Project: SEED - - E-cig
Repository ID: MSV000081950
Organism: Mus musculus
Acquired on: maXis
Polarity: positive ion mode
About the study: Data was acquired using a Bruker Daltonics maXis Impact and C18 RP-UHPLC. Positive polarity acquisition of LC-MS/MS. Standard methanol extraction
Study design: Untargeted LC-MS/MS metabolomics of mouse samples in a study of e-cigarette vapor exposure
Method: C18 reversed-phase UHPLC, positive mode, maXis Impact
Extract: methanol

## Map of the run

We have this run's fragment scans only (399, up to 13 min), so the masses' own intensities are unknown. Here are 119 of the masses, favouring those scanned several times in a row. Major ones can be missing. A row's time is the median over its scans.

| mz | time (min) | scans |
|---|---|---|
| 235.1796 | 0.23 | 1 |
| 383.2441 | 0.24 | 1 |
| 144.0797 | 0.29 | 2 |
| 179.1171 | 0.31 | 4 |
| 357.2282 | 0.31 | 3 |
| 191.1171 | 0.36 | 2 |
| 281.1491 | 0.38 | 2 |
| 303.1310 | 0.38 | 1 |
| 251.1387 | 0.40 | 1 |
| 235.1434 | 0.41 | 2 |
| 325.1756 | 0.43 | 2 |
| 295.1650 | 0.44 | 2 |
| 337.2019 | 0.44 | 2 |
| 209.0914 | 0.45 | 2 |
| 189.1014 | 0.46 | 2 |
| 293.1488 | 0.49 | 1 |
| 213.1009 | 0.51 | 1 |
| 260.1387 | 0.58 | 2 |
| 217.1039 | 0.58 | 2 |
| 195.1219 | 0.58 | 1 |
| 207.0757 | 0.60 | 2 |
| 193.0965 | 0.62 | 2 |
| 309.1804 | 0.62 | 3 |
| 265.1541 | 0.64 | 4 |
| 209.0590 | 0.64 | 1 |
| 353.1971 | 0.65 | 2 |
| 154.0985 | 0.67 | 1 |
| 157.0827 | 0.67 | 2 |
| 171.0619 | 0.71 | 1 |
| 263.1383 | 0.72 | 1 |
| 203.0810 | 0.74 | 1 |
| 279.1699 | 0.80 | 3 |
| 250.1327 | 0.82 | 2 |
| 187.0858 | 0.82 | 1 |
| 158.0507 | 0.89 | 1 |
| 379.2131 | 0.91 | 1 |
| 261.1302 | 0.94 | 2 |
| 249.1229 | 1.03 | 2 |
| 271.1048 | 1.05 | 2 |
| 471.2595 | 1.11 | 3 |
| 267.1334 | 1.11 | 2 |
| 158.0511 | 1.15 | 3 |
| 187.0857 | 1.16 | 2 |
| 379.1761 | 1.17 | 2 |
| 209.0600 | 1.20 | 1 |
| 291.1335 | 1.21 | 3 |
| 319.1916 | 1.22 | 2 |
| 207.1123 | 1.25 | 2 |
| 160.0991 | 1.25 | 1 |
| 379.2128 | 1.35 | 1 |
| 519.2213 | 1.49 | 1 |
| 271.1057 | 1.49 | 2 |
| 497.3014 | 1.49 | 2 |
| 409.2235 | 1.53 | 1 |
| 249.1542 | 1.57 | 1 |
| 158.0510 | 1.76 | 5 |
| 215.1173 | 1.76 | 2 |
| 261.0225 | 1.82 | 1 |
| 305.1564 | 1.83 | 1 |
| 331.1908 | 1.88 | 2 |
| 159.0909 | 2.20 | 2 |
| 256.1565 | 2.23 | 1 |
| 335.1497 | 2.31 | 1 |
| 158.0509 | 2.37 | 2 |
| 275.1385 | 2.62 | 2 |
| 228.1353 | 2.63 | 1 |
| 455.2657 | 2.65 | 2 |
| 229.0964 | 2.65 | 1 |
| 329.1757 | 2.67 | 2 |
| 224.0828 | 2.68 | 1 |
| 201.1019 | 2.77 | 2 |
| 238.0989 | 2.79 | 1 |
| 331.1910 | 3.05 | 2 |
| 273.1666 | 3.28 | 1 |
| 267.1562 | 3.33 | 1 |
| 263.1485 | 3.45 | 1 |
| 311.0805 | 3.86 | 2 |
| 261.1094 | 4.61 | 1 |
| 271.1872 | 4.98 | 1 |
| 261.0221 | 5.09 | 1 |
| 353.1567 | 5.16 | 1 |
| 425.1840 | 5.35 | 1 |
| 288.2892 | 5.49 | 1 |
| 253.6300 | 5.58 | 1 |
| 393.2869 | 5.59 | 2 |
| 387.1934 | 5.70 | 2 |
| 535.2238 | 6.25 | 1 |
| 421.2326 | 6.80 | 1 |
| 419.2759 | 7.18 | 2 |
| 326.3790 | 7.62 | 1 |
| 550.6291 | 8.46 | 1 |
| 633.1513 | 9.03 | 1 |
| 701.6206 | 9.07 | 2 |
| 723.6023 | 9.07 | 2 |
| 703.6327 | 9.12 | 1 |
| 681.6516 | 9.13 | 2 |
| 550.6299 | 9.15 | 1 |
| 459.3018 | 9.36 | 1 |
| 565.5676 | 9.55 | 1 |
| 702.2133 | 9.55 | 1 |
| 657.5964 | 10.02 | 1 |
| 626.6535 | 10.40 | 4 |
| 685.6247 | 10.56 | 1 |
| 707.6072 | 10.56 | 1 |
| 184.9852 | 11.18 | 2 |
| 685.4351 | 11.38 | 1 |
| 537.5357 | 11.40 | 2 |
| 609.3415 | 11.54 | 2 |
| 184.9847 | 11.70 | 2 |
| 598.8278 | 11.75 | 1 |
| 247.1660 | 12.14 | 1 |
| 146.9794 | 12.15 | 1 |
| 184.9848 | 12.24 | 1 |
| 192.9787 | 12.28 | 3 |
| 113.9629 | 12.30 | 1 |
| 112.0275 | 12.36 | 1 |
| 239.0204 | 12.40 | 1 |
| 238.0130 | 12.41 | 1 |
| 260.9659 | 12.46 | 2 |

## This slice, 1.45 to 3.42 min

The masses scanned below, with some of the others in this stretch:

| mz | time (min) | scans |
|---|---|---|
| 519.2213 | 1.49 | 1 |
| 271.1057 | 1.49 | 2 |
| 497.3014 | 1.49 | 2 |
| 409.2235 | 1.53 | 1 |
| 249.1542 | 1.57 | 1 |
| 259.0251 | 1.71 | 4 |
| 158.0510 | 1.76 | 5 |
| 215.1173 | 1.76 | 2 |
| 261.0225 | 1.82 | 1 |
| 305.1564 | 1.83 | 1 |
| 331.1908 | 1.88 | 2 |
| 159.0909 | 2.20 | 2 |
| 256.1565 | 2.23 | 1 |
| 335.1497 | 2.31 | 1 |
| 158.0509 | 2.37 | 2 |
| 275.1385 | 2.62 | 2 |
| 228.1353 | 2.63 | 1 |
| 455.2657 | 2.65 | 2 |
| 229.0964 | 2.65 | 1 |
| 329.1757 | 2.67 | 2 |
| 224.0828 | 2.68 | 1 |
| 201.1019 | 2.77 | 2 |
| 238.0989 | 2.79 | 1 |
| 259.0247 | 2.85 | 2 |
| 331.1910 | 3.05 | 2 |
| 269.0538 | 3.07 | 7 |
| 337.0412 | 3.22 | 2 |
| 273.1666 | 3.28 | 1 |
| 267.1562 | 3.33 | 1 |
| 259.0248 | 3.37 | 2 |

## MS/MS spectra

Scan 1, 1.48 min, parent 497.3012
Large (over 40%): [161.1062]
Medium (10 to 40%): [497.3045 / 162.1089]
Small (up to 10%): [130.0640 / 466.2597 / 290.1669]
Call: By mass alone: 161.1062 C10H13N2+, 130.0640 C9H8N+.

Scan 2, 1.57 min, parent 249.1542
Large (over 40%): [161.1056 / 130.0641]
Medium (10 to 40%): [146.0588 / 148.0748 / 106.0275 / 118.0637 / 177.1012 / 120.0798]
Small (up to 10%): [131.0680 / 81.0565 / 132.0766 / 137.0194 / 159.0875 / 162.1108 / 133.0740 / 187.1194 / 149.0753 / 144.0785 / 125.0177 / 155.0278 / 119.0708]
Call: Not annotated.

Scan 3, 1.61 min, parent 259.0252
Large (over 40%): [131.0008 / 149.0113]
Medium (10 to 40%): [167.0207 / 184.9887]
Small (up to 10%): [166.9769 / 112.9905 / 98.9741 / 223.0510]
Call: Reads as metal adduct ion.

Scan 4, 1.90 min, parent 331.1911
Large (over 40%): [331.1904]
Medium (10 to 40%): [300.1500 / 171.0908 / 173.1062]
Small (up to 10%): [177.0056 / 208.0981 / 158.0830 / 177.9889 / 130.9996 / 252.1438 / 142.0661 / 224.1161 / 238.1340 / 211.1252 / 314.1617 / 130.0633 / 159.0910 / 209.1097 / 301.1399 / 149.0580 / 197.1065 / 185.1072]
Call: Neutral losses: CH5N to 300.1500. By mass alone: 173.1062 C11H13N2+, 171.0908 C11H11N2+, 159.0910 C10H11N2+.

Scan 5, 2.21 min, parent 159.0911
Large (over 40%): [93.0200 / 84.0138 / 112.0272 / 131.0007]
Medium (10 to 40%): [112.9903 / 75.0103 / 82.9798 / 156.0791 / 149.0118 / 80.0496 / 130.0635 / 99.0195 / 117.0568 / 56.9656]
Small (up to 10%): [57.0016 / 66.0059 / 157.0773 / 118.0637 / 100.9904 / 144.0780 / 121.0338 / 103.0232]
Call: Ion formula probably C10H11N2+. The call may need more than this one scan. Some main peaks are unassigned, so the spectrum may be mixed.

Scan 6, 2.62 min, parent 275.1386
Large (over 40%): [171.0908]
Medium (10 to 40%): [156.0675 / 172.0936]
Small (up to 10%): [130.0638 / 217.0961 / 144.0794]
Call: By mass alone: 171.0908 C11H11N2+, 130.0638 C9H8N+. Tentative formulas, best first: C15H19N2O3+, score 0.43.

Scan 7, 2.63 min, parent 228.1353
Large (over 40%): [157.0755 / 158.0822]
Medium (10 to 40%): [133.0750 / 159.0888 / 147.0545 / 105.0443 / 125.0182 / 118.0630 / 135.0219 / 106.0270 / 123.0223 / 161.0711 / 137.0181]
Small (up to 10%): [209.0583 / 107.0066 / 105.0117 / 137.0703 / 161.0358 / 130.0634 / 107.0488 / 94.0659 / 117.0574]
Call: By mass alone: 107.0488 C7H7O+.

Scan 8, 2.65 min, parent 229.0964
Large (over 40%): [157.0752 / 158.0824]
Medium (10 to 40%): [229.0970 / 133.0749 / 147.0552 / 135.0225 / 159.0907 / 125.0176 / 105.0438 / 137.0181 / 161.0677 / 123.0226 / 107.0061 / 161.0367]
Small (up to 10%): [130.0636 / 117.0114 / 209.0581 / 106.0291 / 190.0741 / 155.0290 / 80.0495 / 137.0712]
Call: Ion formula probably C13H13N2O2+.
Fragment ions: 80.0495 C5H6N+; 105.0438 C6H5N2+; 106.0291 C6H4NO+; 130.0636 C9H8N+ (C4H5NO2 lost); 133.0749 C8H9N2+ (C5H4O2 lost); 147.0552 C8H7N2O+ (C5H6O lost); 157.0752 C10H9N2+ (C3H4O2 lost); 158.0824 C10H10N2+•; 159.0907 C10H11N2+ (C3H2O2 lost); 229.0970 C13H13N2O2+ (precursor)

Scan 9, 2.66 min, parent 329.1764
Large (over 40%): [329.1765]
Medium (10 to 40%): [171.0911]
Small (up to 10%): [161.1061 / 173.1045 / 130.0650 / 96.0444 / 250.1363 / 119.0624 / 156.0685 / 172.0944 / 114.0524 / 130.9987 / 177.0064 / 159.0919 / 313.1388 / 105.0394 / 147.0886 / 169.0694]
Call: Ion formula probably C21H21N4+. This scan alone may not settle the call.

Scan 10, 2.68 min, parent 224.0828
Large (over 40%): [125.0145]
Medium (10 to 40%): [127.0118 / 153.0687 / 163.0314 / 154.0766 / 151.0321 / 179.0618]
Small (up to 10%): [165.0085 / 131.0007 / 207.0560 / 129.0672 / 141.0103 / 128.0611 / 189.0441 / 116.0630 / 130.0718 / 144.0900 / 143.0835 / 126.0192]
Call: Ion formula C12H15ClNO+; adduct and structure open. This scan alone may not settle the call.
Fragment ions: 125.0145 C7H6Cl+ (C5H9NO lost); 141.0103 C7H6ClO+ (C5H9N lost); 154.0766 C12H10+•; 165.0085 C9H6ClO+ (C3H9N lost); 179.0618 C11H12Cl+ (CH3NO lost); 207.0560 C12H12ClO+ (NH3 lost)

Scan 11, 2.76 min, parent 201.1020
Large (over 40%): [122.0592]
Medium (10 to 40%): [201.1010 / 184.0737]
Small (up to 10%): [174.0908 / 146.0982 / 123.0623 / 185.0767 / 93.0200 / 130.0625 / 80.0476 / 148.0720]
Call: Tentative formulas, best first: C12H13N2O+, score 0.95. The first would be C12H12N2O as [M+H]+. Assuming C12H13N2O+: fragment formulas: 174.0908 C11H12NO+, 122.0592 C7H8NO+.

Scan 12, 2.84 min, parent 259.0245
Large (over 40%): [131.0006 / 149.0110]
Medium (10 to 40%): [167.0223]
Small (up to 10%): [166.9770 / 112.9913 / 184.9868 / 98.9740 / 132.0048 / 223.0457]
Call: Reads as metal adduct ion.

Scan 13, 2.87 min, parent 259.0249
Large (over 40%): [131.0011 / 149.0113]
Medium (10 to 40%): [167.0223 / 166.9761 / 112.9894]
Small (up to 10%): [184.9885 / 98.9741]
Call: Reads as metal adduct ion.

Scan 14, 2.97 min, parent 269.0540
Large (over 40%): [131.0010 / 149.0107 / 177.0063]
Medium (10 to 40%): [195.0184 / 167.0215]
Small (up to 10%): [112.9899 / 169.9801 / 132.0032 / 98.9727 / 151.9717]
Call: Reads as metal adduct ion.

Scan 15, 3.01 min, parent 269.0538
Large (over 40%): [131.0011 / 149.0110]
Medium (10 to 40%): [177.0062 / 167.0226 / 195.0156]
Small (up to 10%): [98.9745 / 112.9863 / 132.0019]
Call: Reads as metal adduct ion.

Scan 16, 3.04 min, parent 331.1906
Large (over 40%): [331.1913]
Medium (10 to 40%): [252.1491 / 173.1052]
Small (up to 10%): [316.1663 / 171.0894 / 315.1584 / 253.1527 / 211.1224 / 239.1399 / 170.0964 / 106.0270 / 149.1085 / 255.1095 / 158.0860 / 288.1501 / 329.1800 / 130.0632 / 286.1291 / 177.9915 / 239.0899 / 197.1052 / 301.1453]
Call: Ion formula probably C21H23N4+.
Fragment ions: 106.0270 C4H2N4+•; 170.0964 C12H12N+; 197.1052 C13H13N2+; 211.1224 C14H15N2+; 239.1399 C15H17N3+•; 252.1491 C16H18N3+ (C5H5N lost); 315.1584 C20H19N4+ (CH4 lost); 316.1663 C20H20N4+•; 331.1913 C21H23N4+ (precursor)
Ranked candidates for C21H22N4 [M+H]+: CCc1cc2c(cc1CC)-n1c(C)cnc1CN=C2c1ccccn1, p=0.15; c1ccc(-c2cnc3n2CC2CN(Cc4ccncc4)CC2C3)cc1, p=0.04; not listed, p=0.81

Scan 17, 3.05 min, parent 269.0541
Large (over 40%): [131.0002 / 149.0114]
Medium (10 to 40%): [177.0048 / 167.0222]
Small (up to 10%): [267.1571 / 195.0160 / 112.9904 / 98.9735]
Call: Reads as metal adduct ion.

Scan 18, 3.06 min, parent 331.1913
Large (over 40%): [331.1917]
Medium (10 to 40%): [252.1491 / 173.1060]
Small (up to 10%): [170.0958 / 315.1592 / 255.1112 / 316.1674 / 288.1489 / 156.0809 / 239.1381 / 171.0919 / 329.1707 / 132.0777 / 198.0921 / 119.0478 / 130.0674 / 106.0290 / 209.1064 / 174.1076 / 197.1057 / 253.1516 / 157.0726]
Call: By mass alone: 173.1060 C11H13N2+, 170.0958 C12H12N+.

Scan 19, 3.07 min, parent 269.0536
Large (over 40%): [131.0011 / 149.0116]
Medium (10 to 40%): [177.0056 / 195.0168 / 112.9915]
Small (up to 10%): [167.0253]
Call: Reads as metal adduct ion.

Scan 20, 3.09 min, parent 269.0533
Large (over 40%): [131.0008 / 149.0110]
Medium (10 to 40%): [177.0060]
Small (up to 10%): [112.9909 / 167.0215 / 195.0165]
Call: Reads as metal adduct ion.

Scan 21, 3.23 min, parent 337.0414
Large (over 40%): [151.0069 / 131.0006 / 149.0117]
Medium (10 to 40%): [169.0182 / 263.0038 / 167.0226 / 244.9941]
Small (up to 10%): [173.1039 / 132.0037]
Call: Reads as metal adduct ion.

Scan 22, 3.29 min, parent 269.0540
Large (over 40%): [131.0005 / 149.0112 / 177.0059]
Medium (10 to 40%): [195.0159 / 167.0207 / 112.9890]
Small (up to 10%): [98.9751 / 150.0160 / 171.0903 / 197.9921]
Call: Reads as metal adduct ion.

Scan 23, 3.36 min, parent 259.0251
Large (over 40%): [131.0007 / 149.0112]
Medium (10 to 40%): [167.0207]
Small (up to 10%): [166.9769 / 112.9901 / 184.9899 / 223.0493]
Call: Reads as metal adduct ion.

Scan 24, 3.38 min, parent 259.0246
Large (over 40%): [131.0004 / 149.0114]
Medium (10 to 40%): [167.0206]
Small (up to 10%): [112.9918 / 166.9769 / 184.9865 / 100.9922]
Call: Reads as metal adduct ion.

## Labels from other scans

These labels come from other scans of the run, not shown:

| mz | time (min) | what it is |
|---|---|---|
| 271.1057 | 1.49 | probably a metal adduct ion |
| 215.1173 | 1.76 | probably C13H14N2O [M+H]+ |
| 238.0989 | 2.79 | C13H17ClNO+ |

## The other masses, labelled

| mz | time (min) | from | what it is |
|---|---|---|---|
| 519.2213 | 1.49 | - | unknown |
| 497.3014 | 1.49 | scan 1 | unknown |
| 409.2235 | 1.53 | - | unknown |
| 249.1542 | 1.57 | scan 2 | unknown |
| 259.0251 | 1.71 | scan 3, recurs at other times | probably a metal adduct ion (perhaps background, or a peak's tail) |
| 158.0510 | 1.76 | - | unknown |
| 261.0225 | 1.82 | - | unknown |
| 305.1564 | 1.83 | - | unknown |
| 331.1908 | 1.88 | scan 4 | unknown |
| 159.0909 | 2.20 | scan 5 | tentatively C10H11N2+ (the spectrum may be mixed) |
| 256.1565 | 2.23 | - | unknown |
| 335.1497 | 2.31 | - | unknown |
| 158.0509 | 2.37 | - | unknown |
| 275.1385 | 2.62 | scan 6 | unknown |
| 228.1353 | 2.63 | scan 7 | unknown |
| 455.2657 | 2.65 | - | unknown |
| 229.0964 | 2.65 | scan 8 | tentatively C13H13N2O2+ |
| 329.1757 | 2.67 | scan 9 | tentatively C21H21N4+ |
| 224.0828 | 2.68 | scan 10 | probably C12H15ClNO+ |
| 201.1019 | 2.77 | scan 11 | unknown |
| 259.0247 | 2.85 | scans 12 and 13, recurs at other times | probably a metal adduct ion (perhaps background, or a peak's tail) |
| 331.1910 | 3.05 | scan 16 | tentatively C21H23N4+ |
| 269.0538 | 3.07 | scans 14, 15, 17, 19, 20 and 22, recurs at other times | probably a metal adduct ion (perhaps background, or a peak's tail) |
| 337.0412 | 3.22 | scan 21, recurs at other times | probably a metal adduct ion (perhaps background, or a peak's tail) |
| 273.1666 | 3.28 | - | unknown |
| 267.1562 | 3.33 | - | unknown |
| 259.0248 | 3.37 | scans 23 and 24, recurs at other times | probably a metal adduct ion (perhaps background, or a peak's tail) |